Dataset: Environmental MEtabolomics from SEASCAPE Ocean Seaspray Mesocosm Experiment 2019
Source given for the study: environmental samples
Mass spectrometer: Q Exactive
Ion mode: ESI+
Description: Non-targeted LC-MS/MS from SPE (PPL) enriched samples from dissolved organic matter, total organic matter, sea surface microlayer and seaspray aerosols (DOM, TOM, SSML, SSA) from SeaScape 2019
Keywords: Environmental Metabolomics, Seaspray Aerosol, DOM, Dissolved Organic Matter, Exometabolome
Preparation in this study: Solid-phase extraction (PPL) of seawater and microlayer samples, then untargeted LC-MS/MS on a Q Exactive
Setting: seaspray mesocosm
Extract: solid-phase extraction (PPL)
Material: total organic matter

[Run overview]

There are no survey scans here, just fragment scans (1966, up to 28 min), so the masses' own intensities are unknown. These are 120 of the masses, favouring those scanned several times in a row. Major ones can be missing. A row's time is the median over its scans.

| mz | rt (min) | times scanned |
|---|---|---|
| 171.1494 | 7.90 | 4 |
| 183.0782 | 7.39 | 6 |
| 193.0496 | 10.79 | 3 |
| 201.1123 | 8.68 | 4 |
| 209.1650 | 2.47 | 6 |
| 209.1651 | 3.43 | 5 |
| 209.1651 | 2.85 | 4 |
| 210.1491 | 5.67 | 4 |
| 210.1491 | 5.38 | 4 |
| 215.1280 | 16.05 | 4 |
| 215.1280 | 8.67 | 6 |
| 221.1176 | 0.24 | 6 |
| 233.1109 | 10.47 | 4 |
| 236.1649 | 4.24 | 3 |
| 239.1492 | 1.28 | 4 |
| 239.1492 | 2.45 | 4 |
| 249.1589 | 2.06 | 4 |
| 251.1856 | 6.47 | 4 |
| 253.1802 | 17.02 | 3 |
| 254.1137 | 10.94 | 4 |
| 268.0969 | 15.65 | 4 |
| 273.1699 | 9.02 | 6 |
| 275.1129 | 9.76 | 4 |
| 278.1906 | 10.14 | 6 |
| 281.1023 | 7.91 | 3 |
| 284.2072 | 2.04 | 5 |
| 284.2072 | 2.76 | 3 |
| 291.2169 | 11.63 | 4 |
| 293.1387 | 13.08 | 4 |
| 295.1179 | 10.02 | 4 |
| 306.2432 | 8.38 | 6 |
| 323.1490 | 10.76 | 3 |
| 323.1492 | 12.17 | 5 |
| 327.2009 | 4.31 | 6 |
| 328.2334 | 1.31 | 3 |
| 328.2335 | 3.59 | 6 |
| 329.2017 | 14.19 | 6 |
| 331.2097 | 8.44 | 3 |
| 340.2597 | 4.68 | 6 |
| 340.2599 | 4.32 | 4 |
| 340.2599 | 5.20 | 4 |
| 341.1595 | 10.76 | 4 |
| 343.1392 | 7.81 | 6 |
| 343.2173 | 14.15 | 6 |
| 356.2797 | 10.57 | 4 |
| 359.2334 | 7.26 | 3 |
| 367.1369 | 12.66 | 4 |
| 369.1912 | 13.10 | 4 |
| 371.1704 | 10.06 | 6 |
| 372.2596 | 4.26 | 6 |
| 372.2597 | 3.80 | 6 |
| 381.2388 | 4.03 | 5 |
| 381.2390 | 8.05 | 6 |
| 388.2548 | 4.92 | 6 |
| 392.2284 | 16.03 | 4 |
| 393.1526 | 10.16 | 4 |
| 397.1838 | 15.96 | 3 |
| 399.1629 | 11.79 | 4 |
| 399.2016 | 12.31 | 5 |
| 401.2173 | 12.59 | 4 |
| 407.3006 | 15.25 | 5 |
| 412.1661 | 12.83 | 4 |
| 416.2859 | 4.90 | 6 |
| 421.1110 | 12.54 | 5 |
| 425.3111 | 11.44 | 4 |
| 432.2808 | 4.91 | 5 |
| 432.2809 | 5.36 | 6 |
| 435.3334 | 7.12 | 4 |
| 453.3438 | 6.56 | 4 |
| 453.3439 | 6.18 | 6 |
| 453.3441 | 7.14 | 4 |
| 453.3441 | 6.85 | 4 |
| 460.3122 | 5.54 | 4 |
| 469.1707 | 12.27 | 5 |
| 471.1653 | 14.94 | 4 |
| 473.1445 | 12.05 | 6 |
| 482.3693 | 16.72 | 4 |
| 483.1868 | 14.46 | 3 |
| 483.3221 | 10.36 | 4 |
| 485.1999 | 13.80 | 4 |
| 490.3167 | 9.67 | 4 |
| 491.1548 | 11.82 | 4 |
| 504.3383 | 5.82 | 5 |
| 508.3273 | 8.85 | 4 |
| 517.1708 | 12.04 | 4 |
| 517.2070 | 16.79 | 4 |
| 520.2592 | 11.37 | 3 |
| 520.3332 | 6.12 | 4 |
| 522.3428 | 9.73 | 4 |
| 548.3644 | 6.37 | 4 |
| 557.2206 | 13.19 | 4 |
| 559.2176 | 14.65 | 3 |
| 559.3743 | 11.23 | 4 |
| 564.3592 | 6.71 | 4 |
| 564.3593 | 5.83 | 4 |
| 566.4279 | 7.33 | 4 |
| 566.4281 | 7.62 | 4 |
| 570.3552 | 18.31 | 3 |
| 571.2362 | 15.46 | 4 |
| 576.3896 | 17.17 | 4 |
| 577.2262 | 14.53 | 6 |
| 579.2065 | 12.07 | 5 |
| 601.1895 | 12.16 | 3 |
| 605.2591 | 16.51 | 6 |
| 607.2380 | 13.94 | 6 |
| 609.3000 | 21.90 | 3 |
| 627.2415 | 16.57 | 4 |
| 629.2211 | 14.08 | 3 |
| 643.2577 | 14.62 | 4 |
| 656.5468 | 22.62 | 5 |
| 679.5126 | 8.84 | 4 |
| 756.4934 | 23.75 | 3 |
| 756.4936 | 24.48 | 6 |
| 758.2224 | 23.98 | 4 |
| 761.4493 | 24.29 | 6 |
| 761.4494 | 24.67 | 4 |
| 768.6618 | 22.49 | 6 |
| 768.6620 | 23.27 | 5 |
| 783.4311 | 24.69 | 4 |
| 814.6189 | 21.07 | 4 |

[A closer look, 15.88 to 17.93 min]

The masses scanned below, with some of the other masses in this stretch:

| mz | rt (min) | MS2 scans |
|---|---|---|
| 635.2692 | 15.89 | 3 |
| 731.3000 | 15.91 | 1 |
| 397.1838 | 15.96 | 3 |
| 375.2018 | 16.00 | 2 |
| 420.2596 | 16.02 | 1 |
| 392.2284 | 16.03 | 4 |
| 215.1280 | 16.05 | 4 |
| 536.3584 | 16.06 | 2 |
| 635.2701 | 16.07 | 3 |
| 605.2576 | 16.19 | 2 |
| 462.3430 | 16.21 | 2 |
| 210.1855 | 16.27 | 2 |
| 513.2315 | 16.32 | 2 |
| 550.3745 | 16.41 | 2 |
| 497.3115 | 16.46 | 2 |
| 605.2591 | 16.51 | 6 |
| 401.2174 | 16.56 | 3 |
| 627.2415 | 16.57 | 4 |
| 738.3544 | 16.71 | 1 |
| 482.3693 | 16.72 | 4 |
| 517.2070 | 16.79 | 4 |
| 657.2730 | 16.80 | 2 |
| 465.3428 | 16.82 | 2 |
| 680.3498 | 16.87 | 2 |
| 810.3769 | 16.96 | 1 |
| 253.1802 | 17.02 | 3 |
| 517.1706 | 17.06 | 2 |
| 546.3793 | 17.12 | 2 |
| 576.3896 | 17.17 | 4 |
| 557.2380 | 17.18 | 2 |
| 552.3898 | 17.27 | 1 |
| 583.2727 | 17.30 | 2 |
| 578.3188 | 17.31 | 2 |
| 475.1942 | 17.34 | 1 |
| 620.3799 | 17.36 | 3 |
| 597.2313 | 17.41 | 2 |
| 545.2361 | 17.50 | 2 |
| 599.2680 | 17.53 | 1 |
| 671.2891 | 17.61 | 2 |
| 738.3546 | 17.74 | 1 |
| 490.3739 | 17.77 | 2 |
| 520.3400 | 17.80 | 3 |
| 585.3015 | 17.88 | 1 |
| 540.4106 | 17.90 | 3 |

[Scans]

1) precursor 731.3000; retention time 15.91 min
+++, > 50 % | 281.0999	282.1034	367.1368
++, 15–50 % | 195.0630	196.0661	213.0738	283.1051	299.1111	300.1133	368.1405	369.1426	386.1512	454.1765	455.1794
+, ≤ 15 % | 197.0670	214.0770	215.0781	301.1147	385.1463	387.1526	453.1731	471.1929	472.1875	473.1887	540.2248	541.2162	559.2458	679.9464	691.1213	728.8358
Ion formula probably C32H50NaO17+. The selected precursor is its M+2 isotope peak.

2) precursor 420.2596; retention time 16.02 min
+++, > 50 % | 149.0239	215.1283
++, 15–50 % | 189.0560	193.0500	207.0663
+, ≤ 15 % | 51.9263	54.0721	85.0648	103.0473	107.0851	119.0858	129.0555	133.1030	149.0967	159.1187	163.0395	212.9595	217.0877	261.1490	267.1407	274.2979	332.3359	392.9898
Fragments with one fitting formula: 119.0858 C9H11+, 107.0851 C8H11+, 85.0648 C5H9O+.

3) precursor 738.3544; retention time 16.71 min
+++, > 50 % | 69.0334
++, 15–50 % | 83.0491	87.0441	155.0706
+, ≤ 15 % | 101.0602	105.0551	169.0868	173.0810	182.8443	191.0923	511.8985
Likely formula C33H52O17 ([M+NH4]+, ion C33H56NO17+). Likely class: Carboxylic acids and derivatives.
Ranked candidates for C33H52O17 [M+NH4]+:
- COC(=O)CC(C)OC(=O)CC(C)OC(=O)CC(C)OC(=O)CC(C)OC(=O)CC(C)OC(=O)CC(C)OC(=O)CC(C)OC(=O)CC(C)O (in silico) 0.20
- other 0.80
Fragment ions:
- 173.0810 C8H13O4+
- 169.0868 C9H13O3+
- 155.0706 C8H11O3+
- 105.0551 C4H9O3+
- 101.0602 C5H9O2+
- 87.0441 C4H7O2+
- 83.0491 C5H7O+
- 69.0334 C4H5O+

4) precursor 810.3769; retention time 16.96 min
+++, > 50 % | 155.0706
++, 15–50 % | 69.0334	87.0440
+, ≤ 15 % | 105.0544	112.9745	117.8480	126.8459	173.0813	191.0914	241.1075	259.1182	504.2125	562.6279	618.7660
[M+NH4]+ of C36H56O19, probably CC(O)CC(=O)OC(C)CC(=O)OC(C)CC(=O)OC(C)CC(=O)OC(C)CC(=O)OC(C)CC(=O)OC(C)CC(=O)OC(C)CC(=O)OC(C)CC(=O)O. Likely class: Carboxylic acids and derivatives.
Ranked candidates for C36H56O19 [M+NH4]+:
- CC(O)CC(=O)OC(C)CC(=O)OC(C)CC(=O)OC(C)CC(=O)OC(C)CC(=O)OC(C)CC(=O)OC(C)CC(=O)OC(C)CC(=O)OC(C)CC(=O)O 0.74
- other 0.26
Fragment ions:
- 259.1182 C12H19O6+
- 241.1075 C12H17O5+
- 191.0914 C8H15O5+
- 173.0813 C8H13O4+
- 155.0706 C8H11O3+
- 87.0440 C4H7O2+
- 69.0334 C4H5O+

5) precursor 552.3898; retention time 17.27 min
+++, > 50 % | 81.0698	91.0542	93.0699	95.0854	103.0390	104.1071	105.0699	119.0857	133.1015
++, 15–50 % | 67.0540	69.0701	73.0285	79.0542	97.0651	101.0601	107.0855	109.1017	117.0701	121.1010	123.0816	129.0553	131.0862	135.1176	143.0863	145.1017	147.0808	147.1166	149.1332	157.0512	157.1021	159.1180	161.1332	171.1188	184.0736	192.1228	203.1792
Formula candidates: C31H54NO7+ 0.89. Under C31H54NO7+: peaks explained: 203.1792 C15H23+, 192.1228 C8H18NO4+, 161.1332 C12H17+, 157.1021 C12H13+, 149.1332 C11H17+, 147.1166 C11H15+, 147.0808 C10H11O+, 145.1017 C11H13+, 143.0863 C11H11+, 135.1176 C10H15+, 133.1015 C10H13+, 131.0862 C10H11+, 129.0553 C6H9O3+, 121.1010 C9H13+, 119.0857 C9H11+, 117.0701 C9H9+, 109.1017 C8H13+, 107.0855 C8H11+, 105.0699 C8H9+, 104.1071 C5H14NO+, 103.0390 C4H7O3+, 101.0601 C5H9O2+, 97.0651 C6H9O+, 95.0854 C7H11+, 93.0699 C7H9+, 91.0542 C7H7+, 81.0698 C6H9+, 79.0542 C6H7+, 73.0285 C3H5O2+, 69.0701 C5H9+, 67.0540 C5H7+.

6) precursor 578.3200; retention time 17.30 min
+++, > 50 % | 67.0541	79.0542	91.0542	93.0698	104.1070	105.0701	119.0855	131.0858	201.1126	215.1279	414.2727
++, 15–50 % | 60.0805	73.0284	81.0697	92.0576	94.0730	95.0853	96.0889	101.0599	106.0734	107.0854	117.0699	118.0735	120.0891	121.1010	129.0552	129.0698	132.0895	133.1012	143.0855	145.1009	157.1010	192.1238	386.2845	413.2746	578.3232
Ion formula probably C28H44N5O8+. The call may need more than this one scan.
Fragment ions:
- 578.3232 C28H44N5O8+ (precursor)
- 215.1279 C11H19O4+
- 157.1010 C12H13+
- 145.1009 C11H13+
- 143.0855 C11H11+
- 133.1012 C10H13+
- 131.0858 C10H11+
- 129.0698 C10H9+
- 129.0552 C6H9O3+
- 121.1010 C9H13+
- 119.0855 C9H11+
- 117.0699 C9H9+
- 107.0854 C8H11+
- 105.0701 C8H9+
- 104.1070 C5H14NO+
- 101.0599 C5H9O2+
- 95.0853 C7H11+
- 93.0698 C7H9+
- 91.0542 C7H7+
- 81.0697 C6H9+
- 79.0542 C6H7+
- 73.0284 C3H5O2+
- 67.0541 C5H7+
- 60.0805 C3H10N+

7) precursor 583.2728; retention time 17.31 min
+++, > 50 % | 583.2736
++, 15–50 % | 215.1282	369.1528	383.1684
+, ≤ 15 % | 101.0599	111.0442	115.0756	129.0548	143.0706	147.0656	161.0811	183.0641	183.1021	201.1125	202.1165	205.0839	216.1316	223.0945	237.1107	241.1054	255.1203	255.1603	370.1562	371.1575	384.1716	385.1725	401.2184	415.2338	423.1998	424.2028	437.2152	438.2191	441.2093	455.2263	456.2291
Likely formula C27H44O12 ([M+Na]+, ion C27H44NaO12+). Likely class: Carboxylic acids and derivatives.
Fragment ions:
- 583.2736 C27H44NaO12+ (precursor)
- 455.2263 C21H36NaO9+ loss of C6H8O3
- 437.2152 C21H34NaO8+ loss of C6H10O4
- 423.1998 C20H32NaO8+ loss of C7H12O4
- 383.1684 C17H28NaO8+
- 369.1528 C16H26NaO8+
- 223.0945 C10H16NaO4+
- 215.1282 C11H19O4+
- 201.1125 C10H17O4+
- 161.0811 C7H13O4+
- 147.0656 C6H11O4+
- 143.0706 C7H11O3+
- 129.0548 C6H9O3+
- 111.0442 C6H7O2+

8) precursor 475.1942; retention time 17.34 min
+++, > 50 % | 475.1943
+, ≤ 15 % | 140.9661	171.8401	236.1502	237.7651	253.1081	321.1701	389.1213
Ion formula probably C23H32NaO9+. A better scan would help confirm this.
Fragment ions:
- 475.1943 C23H32NaO9+ (precursor)
- 389.1213 C18H22NaO8+ loss of C5H10O
- 321.1701 C18H25O5+ loss of C5H7NaO4
- 253.1081 C13H17O5+

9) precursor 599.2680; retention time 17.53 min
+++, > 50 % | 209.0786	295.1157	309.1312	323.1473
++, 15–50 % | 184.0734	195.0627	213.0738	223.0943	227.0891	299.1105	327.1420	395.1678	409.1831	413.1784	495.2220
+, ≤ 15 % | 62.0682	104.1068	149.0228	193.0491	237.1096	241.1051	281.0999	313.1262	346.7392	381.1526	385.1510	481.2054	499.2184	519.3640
Likely formula C27H44O13 ([M+Na]+, ion C27H44NaO13+).
Fragment ions:
- 499.2184 C24H35O11+
- 481.2054 C22H34NaO10+ loss of C5H10O3
- 413.1784 C18H30NaO9+ loss of C9H14O4
- 409.1831 C19H30NaO8+ loss of C8H14O5
- 395.1678 C18H28NaO8+
- 381.1526 C17H26NaO8+
- 327.1420 C14H24NaO7+
- 323.1473 C15H24NaO6+
- 313.1262 C13H22NaO7+
- 309.1312 C14H22NaO6+
- 299.1105 C12H20NaO7+
- 295.1157 C13H20NaO6+
- 281.0999 C12H18NaO6+
- 241.1051 C10H18NaO5+
- 237.1096 C11H18NaO4+
- 227.0891 C9H16NaO5+
- 223.0943 C10H16NaO4+
- 213.0738 C8H14NaO5+
- 209.0786 C9H14NaO4+
- 195.0627 C8H12NaO4+
- 193.0491 C10H9O4+
- 149.0228 C8H5O3+

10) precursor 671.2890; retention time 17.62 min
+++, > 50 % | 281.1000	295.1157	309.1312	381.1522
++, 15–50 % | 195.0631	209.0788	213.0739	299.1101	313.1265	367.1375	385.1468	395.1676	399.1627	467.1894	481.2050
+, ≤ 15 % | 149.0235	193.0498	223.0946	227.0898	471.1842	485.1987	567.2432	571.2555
Likely formula C30H48O15 ([M+Na]+, ion C30H48NaO15+). Likely class: Carboxylic acids and derivatives.
Fragment ions:
- 485.1987 C21H34NaO11+ loss of C9H14O4
- 481.2050 C22H34NaO10+ loss of C8H14O5
- 471.1842 C20H32NaO11+
- 467.1894 C21H32NaO10+
- 399.1627 C17H28NaO9+
- 395.1676 C18H28NaO8+
- 385.1468 C16H26NaO9+
- 381.1522 C17H26NaO8+
- 367.1375 C16H24NaO8+
- 313.1265 C13H22NaO7+
- 309.1312 C14H22NaO6+
- 299.1101 C12H20NaO7+
- 295.1157 C13H20NaO6+
- 281.1000 C12H18NaO6+
- 227.0898 C9H16NaO5+
- 223.0946 C10H16NaO4+
- 213.0739 C8H14NaO5+
- 209.0788 C9H14NaO4+
- 195.0631 C8H12NaO4+

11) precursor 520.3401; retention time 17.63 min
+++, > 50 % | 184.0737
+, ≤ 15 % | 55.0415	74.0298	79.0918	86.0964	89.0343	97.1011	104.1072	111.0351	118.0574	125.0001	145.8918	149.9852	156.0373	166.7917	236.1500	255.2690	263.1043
Level 3: LPC 18:2 | C26H50NO7P | [M+H]+. Double-bond position and branching are not determined.
Fragment ions:
- 184.0737 C5H15NO4P+
- 125.0001 C2H6O4P+
- 104.1072 C5H14NO+
- 86.0964 C5H12N+

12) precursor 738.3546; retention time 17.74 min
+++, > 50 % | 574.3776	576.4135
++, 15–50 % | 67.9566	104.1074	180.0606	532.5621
Ion formula probably C33H56NO17+. A better scan would help confirm this.

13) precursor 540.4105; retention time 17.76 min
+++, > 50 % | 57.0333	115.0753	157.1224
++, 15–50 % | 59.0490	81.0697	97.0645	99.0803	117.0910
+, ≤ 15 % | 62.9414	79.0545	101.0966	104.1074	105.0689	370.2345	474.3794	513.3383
Likely formula C27H54O9 ([M+NH4]+, ion C27H58NO9+). Likely class: Organooxygen compounds.
Ranked candidates for C27H54O9 [M+NH4]+:
- C=CCOCC(C)OCC(C)OCC(C)OCC(C)OCC(C)OCC(C)OCC(C)OCC(C)O (in silico) 0.19
- C=CCOC(C)COC(C)COC(C)COC(C)COC(C)COC(C)COC(C)COC(C)CO (in silico) 0.03
- other 0.78
Fragment ions:
- 157.1224 C9H17O2+
- 117.0910 C6H13O2+
- 115.0753 C6H11O2+
- 101.0966 C6H13O+
- 99.0803 C6H11O+
- 97.0645 C6H9O+
- 81.0697 C6H9+
- 59.0490 C3H7O+
- 57.0333 C3H5O+

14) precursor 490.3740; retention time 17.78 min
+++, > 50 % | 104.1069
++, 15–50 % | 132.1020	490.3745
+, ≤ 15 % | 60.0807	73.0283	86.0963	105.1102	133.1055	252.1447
The ion is C26H52NO7+.
Fragment ions:
- 490.3745 C26H52NO7+ (precursor)
- 132.1020 C6H14NO2+
- 104.1069 C5H14NO+
- 86.0963 C5H12N+

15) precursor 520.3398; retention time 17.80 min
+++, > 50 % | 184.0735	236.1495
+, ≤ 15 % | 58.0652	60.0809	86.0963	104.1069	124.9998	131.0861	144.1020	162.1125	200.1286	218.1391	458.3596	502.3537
Fragments are those of a lysophosphatidylcholine. Mass fits LPC 18:2, C26H50NO7P, as [M+H]+. The chain is known only by its carbons and double bonds.
Fragment ions:
- 184.0735 C5H15NO4P+
- 144.1020 C7H14NO2+
- 104.1069 C5H14NO+
- 86.0963 C5H12N+

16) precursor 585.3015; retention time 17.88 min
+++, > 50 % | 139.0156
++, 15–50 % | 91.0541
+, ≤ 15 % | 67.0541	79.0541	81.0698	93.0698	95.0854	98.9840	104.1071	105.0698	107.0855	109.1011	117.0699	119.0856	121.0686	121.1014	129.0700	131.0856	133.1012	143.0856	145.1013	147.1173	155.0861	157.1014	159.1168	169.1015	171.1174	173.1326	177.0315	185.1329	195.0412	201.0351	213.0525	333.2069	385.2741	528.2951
Fragments with one fitting formula: 145.1013 C11H13+, 133.1012 C10H13+, 131.0856 C10H11+, 119.0856 C9H11+, 117.0699 C9H9+, 107.0855 C8H11+, 105.0698 C8H9+, 95.0854 C7H11+, 93.0698 C7H9+, 91.0541 C7H7+, 81.0698 C6H9+, 79.0541 C6H7+, 67.0541 C5H7+. Possible markers: 91.0541 (benzyl or tropylium).

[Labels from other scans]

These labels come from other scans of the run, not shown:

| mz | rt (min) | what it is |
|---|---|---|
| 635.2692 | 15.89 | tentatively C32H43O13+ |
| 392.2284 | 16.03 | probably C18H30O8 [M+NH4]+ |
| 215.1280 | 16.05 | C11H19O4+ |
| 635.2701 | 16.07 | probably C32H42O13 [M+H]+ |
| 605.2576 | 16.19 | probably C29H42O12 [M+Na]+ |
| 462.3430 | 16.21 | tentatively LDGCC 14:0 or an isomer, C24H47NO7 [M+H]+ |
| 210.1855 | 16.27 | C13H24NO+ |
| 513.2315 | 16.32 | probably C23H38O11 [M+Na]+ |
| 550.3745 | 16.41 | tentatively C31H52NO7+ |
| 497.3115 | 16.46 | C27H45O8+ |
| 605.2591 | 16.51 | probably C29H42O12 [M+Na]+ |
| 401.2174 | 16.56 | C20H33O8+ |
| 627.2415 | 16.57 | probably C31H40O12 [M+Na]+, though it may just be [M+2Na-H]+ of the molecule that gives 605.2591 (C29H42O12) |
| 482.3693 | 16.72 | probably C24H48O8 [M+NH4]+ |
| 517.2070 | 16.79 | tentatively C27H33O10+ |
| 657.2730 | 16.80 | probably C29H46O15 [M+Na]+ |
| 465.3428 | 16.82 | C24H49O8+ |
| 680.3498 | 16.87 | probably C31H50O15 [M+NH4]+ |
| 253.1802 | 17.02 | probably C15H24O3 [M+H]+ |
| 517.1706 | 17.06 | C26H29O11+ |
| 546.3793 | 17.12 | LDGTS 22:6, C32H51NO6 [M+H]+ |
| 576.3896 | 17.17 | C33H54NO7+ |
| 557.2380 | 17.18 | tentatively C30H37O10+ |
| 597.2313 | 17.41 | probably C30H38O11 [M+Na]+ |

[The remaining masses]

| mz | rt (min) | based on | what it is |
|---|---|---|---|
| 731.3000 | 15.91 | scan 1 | perhaps an isotope peak of C32H50NaO17+ |
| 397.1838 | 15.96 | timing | probably [M+Na]+ of the molecule that gives 392.2284 (C18H30O8) |
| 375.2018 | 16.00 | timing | probably [M+H]+ of the molecule that gives 392.2284 (C18H30O8) |
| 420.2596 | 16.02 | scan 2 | no label |
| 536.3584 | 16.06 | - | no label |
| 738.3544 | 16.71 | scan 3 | probably C33H52O17 [M+NH4]+ |
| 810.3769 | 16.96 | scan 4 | likely CC(O)CC(=O)OC(C)CC(=O)OC(C)CC(=O)OC(C)CC(=O)OC(C)CC(=O)OC(C)CC(=O)OC(C)CC(=O)OC(C)CC(=O)OC(C)CC(=O)O, C36H56O19 [M+NH4]+, usually a lab contaminant |
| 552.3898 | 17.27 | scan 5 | no label |
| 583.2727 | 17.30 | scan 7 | probably C27H44O12 [M+Na]+ |
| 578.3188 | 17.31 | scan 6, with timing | tentatively C28H44N5O8+, though it may just be [M+NH4]+ of the molecule that gives 583.2727 (C27H44O12) |
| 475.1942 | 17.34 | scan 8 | tentatively C23H32NaO9+ |
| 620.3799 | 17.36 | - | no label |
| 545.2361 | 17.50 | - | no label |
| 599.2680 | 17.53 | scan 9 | probably C27H44O13 [M+Na]+ |
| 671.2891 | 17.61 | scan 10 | probably C30H48O15 [M+Na]+ |
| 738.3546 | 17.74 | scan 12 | tentatively C33H56NO17+ |
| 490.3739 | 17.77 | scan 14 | C26H52NO7+ |
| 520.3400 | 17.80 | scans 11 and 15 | LPC 18:2, C26H50NO7P [M+H]+ |
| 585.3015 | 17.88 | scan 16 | no label |
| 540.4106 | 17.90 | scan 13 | probably C27H54O9 [M+NH4]+ |

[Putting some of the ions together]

- At 16.03 min, 3 masses probably come from one molecule, C18H30O8: 392.2284 [M+NH4]+, 375.2018 [M+H]+ and 397.1838 [M+Na]+.